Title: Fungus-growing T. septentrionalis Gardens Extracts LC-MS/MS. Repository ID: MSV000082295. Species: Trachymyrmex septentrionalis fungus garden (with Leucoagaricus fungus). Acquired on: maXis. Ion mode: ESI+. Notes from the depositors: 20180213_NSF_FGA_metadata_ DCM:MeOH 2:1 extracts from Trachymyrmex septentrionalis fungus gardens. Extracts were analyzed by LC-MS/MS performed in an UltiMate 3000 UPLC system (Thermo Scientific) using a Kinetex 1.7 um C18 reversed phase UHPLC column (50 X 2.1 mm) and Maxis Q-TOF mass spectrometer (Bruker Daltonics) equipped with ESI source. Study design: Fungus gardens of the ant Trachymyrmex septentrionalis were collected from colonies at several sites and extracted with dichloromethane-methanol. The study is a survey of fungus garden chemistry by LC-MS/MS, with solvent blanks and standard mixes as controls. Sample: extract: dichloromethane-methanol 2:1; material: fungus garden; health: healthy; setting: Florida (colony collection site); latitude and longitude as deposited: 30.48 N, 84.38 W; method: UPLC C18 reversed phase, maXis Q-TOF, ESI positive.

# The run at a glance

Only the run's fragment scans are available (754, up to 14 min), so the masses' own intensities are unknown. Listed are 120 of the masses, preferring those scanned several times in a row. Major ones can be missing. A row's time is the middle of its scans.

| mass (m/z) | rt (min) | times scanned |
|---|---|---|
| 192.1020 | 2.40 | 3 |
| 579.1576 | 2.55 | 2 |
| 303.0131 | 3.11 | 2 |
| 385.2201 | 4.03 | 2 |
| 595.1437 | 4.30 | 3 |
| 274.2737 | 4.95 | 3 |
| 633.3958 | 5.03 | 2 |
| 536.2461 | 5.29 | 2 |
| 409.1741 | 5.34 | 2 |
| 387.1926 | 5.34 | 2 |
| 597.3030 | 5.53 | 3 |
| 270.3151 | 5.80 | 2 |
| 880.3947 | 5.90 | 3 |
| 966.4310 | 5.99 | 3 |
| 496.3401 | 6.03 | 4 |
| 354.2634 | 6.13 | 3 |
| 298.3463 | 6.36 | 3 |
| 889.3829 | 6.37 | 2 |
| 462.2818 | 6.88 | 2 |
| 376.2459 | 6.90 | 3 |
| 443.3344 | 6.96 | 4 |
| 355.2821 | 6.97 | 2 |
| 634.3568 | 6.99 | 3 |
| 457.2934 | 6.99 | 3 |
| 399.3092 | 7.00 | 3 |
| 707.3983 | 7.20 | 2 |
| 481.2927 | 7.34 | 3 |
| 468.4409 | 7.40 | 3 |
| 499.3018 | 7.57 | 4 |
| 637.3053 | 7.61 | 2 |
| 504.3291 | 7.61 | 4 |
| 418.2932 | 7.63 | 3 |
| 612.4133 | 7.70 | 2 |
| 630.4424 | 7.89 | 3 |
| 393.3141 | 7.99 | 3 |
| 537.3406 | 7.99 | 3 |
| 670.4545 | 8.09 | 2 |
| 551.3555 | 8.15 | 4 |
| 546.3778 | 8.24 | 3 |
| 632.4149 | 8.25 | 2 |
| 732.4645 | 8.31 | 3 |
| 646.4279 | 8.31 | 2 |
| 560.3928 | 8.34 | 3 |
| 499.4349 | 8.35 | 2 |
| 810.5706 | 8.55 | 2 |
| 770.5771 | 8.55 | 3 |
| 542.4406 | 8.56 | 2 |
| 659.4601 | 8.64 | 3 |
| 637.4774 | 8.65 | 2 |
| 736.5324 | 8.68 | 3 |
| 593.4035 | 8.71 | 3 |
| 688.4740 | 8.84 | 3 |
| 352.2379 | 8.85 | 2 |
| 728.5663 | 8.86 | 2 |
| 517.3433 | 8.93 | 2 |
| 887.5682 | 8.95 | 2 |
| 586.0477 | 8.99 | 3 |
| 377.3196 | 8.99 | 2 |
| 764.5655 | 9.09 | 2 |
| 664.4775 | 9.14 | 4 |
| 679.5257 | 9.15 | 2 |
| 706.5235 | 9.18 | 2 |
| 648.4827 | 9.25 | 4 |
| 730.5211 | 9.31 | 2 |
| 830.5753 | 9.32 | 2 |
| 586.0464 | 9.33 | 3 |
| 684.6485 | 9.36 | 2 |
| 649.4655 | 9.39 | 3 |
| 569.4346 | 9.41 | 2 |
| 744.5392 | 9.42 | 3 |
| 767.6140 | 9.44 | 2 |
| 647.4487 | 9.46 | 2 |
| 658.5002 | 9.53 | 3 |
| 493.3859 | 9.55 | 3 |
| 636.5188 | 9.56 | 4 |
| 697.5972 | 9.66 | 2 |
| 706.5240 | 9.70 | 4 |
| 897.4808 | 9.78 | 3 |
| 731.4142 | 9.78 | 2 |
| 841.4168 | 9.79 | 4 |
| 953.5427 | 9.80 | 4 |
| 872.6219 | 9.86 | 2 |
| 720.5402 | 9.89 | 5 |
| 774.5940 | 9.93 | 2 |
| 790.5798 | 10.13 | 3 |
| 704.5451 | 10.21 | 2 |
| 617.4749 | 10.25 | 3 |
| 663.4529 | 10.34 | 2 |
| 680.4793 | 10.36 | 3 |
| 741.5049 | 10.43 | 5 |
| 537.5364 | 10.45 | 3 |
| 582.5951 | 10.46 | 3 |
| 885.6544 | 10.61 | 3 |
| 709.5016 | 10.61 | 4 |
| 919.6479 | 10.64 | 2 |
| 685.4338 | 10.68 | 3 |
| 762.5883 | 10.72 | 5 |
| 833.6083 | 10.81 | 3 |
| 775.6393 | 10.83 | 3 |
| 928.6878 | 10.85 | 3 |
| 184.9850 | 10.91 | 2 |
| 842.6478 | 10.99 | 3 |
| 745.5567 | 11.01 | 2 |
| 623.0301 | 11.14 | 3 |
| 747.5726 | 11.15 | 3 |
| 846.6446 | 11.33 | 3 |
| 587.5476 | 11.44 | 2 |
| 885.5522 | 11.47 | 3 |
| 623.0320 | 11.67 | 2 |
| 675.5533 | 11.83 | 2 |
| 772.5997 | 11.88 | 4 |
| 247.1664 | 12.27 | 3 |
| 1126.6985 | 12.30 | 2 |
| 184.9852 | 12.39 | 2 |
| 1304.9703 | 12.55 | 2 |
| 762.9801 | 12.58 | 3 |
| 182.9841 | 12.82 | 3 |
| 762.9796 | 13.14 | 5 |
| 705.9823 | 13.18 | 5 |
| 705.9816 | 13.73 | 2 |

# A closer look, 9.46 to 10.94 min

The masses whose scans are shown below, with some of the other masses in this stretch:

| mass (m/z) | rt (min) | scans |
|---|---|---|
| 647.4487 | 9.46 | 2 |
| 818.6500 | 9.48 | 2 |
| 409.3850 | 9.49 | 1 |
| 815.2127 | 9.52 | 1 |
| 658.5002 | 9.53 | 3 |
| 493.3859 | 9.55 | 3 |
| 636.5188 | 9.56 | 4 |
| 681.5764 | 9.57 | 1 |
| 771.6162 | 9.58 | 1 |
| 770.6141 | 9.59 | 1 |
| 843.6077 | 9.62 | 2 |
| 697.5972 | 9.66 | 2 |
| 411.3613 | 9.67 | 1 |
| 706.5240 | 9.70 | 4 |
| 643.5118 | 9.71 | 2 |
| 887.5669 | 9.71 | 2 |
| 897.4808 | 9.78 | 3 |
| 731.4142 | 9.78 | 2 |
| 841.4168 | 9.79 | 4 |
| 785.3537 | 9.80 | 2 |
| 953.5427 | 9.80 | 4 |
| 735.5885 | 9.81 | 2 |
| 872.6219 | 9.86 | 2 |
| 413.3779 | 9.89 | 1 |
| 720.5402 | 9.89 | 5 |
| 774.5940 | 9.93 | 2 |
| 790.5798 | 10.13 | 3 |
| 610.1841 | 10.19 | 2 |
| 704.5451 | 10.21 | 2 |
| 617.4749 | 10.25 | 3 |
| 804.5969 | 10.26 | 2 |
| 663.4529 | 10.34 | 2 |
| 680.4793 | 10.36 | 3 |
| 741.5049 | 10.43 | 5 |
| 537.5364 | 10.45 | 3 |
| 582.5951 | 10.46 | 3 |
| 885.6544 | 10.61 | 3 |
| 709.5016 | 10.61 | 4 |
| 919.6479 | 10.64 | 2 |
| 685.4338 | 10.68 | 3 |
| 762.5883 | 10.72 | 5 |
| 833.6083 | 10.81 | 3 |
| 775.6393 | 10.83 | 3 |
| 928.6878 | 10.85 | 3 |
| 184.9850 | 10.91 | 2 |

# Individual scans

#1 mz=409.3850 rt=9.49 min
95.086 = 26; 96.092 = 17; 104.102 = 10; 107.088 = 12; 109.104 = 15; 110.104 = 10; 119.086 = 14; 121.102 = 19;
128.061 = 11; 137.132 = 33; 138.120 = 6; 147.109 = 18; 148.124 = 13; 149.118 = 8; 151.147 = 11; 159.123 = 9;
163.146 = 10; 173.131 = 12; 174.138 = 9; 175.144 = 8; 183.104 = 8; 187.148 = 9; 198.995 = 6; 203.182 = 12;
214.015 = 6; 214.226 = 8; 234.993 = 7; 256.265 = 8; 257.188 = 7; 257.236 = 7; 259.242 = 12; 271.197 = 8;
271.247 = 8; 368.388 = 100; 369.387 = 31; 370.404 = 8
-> Low-mass fragments fit 159.123 C6H15N4O+, 137.132 C10H17+, 121.102 C9H13+, 119.086 C9H11+, 95.086 C7H11+.

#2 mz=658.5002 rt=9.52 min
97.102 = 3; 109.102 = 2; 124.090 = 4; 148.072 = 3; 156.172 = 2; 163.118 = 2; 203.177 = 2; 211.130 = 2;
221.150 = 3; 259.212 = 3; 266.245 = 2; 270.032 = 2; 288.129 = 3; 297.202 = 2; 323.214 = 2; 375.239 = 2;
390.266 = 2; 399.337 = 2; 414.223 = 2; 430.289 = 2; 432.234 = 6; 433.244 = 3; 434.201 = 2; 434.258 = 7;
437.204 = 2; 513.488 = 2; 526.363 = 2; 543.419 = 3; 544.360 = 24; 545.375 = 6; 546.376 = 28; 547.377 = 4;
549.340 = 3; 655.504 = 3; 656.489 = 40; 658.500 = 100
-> Low-mass fragments fit 109.102 C8H13+, 97.102 C7H13+.

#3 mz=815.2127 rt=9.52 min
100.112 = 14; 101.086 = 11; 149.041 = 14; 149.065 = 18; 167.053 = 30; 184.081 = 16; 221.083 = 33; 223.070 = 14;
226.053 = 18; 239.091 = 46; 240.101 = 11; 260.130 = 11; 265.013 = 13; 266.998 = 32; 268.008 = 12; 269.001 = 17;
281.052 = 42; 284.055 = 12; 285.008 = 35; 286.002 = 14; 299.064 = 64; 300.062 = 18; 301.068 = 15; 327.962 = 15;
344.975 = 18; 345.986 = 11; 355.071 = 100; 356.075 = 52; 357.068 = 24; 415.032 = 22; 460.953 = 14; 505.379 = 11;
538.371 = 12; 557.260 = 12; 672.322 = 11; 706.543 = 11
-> Low-mass fragments fit 100.112 C6H14N+.

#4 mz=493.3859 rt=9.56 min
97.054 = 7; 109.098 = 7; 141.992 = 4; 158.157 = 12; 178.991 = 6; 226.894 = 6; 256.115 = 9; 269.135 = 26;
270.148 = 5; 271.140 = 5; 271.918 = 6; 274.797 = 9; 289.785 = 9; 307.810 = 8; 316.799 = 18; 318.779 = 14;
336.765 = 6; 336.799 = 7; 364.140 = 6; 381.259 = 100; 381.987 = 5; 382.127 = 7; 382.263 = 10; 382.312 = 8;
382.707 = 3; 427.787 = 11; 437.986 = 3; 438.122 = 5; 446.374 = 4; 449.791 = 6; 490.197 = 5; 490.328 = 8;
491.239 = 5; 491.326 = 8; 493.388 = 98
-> Ion C28H54NaO5+, likely [M+Na]+ of C28H54O5; structure open. This scan alone may not settle the call. Estimated probability 0.77.
Peak assignments:
m/z 269.135 C12H22NaO5+
m/z 381.259 C20H38NaO5+ (C8H16 lost)
m/z 493.388 C28H54NaO5+ precursor
Ranked candidates for C28H54O5 [M+Na]+:
2-ethylhexyl 6-[6-(2-ethylhexoxy)-6-oxohexoxy]hexanoate, CCCCC(CC)COC(=O)CCCCCOCCCCCC(=O)OCC(CC)CCCC (0.17)
not listed (0.83)

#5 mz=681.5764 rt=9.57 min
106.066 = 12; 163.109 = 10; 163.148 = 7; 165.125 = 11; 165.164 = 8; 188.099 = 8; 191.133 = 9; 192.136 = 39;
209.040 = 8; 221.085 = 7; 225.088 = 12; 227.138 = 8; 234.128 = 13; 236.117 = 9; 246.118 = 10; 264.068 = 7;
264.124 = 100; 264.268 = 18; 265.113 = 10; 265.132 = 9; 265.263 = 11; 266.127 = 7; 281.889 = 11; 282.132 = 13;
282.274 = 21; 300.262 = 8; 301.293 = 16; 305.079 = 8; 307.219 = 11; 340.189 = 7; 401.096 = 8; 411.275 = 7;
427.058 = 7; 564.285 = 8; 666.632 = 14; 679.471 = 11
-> Ion formula probably C40H77N2O6+. Estimated probability 0.54.
Peak assignments:
m/z 106.066 C7H8N+
m/z 163.109 C6H15N2O3+
m/z 163.148 C12H19+
m/z 165.164 C12H21+
m/z 225.088 C10H13N2O4+
m/z 227.138 C11H19N2O3+
m/z 234.128 C17H16N+
m/z 264.124 C14H18NO4+
m/z 264.268 C18H34N+
m/z 265.263 C17H33N2+
m/z 282.132 C14H20NO5+
m/z 307.219 C21H27N2+
m/z 411.275 C23H39O6+

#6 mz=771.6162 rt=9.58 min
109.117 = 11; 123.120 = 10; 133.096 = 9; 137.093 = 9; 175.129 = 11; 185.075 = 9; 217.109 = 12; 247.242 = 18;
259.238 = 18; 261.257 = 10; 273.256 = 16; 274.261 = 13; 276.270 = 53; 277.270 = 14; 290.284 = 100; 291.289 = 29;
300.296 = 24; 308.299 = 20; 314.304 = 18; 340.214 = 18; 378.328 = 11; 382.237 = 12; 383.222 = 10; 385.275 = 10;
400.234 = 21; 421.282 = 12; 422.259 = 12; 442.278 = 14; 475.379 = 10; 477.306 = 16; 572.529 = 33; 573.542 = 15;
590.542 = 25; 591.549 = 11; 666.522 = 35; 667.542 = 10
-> Ion formula probably C44H84NO9+. What was isolated is the M+1 isotope of that ion. Estimated probability 0.61.

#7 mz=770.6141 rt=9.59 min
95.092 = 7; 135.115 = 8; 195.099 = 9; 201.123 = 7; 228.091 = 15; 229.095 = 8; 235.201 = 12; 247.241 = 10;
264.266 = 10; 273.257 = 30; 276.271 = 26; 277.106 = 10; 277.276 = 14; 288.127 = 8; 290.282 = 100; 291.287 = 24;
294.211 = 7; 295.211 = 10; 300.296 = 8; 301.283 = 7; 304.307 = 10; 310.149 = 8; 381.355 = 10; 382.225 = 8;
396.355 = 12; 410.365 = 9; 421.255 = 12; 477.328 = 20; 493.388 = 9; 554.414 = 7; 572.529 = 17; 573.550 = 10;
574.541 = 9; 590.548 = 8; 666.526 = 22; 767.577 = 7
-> Ion formula probably C44H84NO9+. Estimated probability 0.88.
Peak assignments:
m/z 247.241 C18H31+
m/z 273.257 C20H33+
m/z 276.271 C19H34N+
m/z 277.106 C15H17O5+
m/z 290.282 C20H36N+
m/z 295.211 C14H31O6+
m/z 310.149 C12H24NO8+
m/z 382.225 C20H32NO6+
m/z 410.365 C25H48NO3+
m/z 493.388 C30H53O5+
m/z 572.529 C34H70NO5+ (C10H14O4 lost)
m/z 574.541 C34H72NO5+ (C10H12O4 lost)
m/z 590.548 C38H72NO3+ (C6H12O6 lost)
m/z 666.526 C39H72NO7+ (C5H12O2 lost)

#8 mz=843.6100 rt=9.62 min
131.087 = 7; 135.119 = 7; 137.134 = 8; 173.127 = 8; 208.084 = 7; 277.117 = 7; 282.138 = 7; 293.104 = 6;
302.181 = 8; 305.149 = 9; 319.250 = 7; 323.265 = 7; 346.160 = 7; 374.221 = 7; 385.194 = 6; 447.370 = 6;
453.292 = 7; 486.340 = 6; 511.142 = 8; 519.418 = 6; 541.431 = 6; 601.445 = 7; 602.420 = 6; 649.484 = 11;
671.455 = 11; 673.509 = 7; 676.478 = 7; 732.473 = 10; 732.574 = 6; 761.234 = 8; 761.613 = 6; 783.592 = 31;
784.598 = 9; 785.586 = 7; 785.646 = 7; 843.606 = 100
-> Precursor loses C2H4O2 to 783.592. Low-mass fragments fit 131.087 C10H11+.

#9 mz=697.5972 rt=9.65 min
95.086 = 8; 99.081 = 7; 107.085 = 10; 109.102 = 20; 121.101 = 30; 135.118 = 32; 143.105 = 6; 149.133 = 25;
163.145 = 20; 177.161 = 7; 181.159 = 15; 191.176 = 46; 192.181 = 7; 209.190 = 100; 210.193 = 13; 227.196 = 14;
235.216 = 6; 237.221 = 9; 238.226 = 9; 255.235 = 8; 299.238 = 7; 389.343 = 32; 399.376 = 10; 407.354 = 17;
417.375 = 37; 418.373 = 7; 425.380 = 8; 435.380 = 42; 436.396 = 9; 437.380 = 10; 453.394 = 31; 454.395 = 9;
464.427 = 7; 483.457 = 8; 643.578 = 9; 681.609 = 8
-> Low-mass fragments fit 149.133 C11H17+, 135.118 C10H15+, 109.102 C8H13+, 99.081 C6H11O+, 95.086 C7H11+.

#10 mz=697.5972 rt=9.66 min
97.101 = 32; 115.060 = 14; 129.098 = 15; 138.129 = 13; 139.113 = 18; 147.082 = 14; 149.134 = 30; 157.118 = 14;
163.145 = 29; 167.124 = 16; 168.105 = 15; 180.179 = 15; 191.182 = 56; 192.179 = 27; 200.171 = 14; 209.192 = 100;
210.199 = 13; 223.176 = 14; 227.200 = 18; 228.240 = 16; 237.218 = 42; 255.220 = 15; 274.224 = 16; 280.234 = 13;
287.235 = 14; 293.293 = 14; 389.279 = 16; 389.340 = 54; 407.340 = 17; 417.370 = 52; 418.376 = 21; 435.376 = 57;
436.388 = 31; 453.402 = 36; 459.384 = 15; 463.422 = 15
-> Low-mass fragments fit 139.113 C9H15O+, 97.101 C7H13+.

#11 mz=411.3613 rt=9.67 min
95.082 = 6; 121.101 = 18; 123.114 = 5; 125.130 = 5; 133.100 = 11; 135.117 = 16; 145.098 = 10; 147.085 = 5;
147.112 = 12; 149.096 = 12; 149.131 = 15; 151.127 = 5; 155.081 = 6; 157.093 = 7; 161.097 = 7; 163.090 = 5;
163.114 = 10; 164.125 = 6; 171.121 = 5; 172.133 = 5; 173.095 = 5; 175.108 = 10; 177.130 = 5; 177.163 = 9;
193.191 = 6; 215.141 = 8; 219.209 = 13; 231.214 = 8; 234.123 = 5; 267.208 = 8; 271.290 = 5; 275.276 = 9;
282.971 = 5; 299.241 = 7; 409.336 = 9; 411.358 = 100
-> Low-mass fragments fit 147.112 C6H15N2O2+, 135.117 C10H15+.

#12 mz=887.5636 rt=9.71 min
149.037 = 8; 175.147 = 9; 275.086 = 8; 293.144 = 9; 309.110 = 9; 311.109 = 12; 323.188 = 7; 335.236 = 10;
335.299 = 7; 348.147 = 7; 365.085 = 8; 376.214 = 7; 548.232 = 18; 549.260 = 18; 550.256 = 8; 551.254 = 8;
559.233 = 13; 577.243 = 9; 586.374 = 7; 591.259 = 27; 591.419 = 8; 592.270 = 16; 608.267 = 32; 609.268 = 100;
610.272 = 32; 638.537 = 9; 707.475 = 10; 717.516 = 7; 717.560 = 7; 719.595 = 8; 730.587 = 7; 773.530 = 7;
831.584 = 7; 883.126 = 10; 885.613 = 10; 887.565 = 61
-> Ion formula probably C55H75N4O6+. Estimated probability 0.57.
Peak assignments:
m/z 175.147 C13H19+
m/z 293.144 C10H21N4O6+
m/z 311.109 C22H15O2+
m/z 335.236 C24H31O+
m/z 376.214 C21H30NO5+
m/z 548.232 C34H32N2O5+•
m/z 549.260 C36H37O5+
m/z 550.256 C35H36NO5+
m/z 551.254 C34H35N2O5+
m/z 559.233 C34H31N4O4+
m/z 577.243 C34H33N4O5+
m/z 591.259 C35H35N4O5+
m/z 592.270 C37H38NO6+
m/z 608.267 C35H36N4O6+•
m/z 609.268 C35H37N4O6+
m/z 773.530 C51H69N2O4+ (C4H6N2O2 lost)
m/z 831.584 C53H75N4O4+ (C2O2 lost)
m/z 887.565 C55H75N4O6+ precursor
Ranked candidates for C55H74N4O6 [M+H]+:
Bacteriochlorophyll B, CC=C1c2cc3[nH]c4c(c3C)C(=O)C(C(=O)OC)c4c3nc(cc4[nH]c(cc(n2)C1C)c(C(C)=O)c4C)C(C)C3CCC(=O)OCC=C(C)CCCC(C)CCCC(C)CCCC(C)C (0.18)
C=Cc1c2[nH]c(c1C)C=C1NC(=C3c4[nH]c(c(C)c4C(=O)C3C(=O)OC)C=c3[nH]c(c(C=O)c3CC)=C2)C(CCC(=O)OCC=C(C)CCCC(C)CCCC(C)CCCC(C)C)C1C (0.05)
not listed (0.77)

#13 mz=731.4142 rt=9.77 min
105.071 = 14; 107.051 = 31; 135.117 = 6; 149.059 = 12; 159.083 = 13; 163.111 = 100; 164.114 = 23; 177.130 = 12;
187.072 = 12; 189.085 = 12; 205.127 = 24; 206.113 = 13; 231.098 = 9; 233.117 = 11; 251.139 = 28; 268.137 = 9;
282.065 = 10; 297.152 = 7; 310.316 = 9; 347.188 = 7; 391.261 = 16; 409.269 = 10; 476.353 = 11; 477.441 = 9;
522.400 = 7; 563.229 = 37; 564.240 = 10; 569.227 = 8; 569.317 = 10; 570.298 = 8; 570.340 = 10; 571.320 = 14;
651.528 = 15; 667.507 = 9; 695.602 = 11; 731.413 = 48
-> Low-mass fragments fit 135.117 C10H15+, 105.071 C8H9+.

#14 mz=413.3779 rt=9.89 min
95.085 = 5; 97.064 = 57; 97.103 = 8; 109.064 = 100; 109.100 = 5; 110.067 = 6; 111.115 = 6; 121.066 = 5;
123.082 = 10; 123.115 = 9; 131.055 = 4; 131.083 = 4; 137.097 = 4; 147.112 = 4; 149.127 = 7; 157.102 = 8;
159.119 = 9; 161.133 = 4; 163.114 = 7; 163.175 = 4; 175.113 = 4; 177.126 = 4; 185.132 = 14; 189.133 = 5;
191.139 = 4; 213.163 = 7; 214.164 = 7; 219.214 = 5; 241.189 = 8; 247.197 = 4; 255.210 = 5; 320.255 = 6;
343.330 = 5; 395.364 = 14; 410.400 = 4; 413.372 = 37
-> Ion C29H49O+, likely [M+H]+ of C29H48O; structure open. Estimated probability 0.72. Class: Steroids and steroid derivatives.
Peak assignments:
m/z 95.085 C7H11+
m/z 97.064 C6H9O+
m/z 109.064 C7H9O+
m/z 109.100 C8H13+
m/z 121.066 C8H9O+
m/z 123.082 C8H11O+
m/z 157.102 C12H13+
m/z 175.113 C12H15O+
m/z 185.132 C14H17+
m/z 213.163 C16H21+
m/z 255.210 C19H27+ (C10H22O lost)
m/z 395.364 C29H47+ (H2O lost)
Ranked candidates for C29H48O [M+H]+:
CC(C)CCCC(C)C1CCC2C3C(CCC12C)C1(C)CCC(=O)C=C1CC3(C)C (0.08)
CCC1CC2=CC(=O)CCC2(C)C2CCC3(C)C(C(C)CCCC(C)C)CCC3C12 (0.07)
not listed (0.85)

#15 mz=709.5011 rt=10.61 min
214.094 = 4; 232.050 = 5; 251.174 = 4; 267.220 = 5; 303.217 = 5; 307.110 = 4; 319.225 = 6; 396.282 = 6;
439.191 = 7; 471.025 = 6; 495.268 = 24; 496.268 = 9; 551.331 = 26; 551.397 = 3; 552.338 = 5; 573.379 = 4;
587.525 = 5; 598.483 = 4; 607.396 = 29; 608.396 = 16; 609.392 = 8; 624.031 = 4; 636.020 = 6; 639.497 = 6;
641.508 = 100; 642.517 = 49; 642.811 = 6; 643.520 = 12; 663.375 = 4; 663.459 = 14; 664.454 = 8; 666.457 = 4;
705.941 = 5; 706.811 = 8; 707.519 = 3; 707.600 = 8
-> Ion formula probably C37H74O10P+.
Peak assignments:
m/z 303.217 C16H31O5+
m/z 319.225 C20H31O3+
m/z 495.268 C23H44O9P+
m/z 551.331 C27H52O9P+ (C10H22O lost)
m/z 587.525 C35H71O6+ (C2H3O4P lost)
m/z 607.396 C31H60O9P+ (C6H14O lost)
m/z 639.497 C34H72O8P+ (C3H2O2 lost)
m/z 663.459 C35H68O9P+ (C2H6O lost)

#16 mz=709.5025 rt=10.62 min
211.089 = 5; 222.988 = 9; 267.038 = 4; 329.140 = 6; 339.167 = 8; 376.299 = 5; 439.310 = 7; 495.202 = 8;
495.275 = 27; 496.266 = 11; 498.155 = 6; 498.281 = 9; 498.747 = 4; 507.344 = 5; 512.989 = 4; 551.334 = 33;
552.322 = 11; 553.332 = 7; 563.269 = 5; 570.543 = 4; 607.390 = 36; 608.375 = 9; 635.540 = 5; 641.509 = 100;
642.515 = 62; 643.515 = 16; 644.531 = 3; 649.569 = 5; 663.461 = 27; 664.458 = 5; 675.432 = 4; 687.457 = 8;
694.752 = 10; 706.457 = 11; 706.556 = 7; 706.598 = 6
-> Ion formula probably C37H74O10P+.
Peak assignments:
m/z 495.275 C23H44O9P+
m/z 507.344 C26H52O7P+
m/z 551.334 C27H52O9P+ (C10H22O lost)
m/z 663.461 C35H68O9P+ (C2H6O lost)

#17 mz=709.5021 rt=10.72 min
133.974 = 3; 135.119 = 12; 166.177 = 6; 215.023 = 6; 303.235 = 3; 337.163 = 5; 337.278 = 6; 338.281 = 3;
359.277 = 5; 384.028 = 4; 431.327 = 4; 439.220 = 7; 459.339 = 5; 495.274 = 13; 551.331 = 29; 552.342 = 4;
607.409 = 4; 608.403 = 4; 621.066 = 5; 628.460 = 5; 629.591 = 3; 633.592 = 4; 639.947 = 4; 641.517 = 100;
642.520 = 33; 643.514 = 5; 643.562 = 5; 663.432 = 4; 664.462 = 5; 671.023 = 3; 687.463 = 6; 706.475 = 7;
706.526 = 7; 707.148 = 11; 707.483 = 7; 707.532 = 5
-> Ion formula probably C37H74O10P+. This ion alone may not settle the call. Estimated probability 0.53.
Peak assignments:
m/z 337.163 C18H25O6+
m/z 359.277 C20H39O5+
m/z 431.327 C24H48O4P+
m/z 495.274 C23H44O9P+
m/z 551.331 C27H52O9P+ (C10H22O lost)

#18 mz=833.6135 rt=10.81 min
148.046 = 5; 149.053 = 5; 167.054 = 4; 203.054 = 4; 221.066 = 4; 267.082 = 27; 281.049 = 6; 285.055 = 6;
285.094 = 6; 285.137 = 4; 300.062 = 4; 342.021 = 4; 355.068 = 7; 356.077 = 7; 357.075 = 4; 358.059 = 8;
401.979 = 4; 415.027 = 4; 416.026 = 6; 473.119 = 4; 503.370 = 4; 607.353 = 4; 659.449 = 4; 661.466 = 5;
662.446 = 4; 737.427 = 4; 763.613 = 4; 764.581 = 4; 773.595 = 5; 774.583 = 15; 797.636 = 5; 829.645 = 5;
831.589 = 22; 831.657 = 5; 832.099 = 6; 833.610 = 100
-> Precursor loses HCl to 797.636, C2H4O2 to 773.595.

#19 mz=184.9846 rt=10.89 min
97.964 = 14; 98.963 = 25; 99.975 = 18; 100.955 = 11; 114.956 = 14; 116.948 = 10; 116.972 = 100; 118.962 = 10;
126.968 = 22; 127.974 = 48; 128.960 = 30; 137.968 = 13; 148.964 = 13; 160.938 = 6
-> Likely inorganic or metal-containing ion. Estimated probability 0.80.

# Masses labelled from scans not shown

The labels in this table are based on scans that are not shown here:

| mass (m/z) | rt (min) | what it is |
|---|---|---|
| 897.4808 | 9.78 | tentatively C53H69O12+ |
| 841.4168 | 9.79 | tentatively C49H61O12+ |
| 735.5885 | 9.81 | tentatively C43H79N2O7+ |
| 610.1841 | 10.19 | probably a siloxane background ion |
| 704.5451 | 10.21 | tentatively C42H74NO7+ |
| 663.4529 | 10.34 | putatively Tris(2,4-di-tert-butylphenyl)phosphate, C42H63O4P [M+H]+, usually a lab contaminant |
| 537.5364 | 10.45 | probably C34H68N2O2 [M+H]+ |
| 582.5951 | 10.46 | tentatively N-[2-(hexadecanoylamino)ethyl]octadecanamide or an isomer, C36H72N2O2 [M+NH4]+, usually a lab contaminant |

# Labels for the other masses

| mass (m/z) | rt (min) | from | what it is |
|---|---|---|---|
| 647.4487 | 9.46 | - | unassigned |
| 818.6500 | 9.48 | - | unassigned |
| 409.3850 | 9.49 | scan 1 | unassigned |
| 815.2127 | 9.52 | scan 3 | unassigned |
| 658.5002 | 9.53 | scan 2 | unassigned |
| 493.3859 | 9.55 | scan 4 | probably C28H54O5 [M+Na]+ |
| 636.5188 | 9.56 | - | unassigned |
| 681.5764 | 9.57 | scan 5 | tentatively C40H77N2O6+ |
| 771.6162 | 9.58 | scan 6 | perhaps an isotope peak of C44H84NO9+ |
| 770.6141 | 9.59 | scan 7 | tentatively C44H84NO9+ |
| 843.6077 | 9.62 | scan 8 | unassigned |
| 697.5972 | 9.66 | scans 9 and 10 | unassigned |
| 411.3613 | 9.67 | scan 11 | unassigned |
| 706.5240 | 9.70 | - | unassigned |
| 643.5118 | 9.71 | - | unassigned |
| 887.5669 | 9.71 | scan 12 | tentatively C55H75N4O6+ |
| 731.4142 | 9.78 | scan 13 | unassigned |
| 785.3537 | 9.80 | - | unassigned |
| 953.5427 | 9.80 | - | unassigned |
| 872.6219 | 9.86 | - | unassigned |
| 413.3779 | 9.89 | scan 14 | probably C29H48O [M+H]+ |
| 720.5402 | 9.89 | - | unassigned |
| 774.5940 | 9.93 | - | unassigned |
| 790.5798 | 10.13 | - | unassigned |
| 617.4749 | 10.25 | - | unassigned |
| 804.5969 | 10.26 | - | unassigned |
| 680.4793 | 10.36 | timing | probably [M+NH4]+ of the molecule that gives 663.4529 (putatively Tris(2,4-di-tert-butylphenyl)phosphate), usually a lab contaminant |
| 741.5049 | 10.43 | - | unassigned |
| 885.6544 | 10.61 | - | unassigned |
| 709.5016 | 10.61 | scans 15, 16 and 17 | tentatively C37H74O10P+ |
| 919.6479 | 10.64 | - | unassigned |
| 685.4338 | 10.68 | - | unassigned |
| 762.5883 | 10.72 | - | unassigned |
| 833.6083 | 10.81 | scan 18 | unassigned |
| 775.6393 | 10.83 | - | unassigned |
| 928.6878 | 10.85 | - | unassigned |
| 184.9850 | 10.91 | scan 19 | probably an inorganic or metal-containing ion |

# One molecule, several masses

- At 10.34 min, 2 masses probably come from one molecule, putatively Tris(2,4-di-tert-butylphenyl)phosphate (C42H63O4P), usually a lab contaminant: 663.4529 [M+H]+ and 680.4793 [M+NH4]+.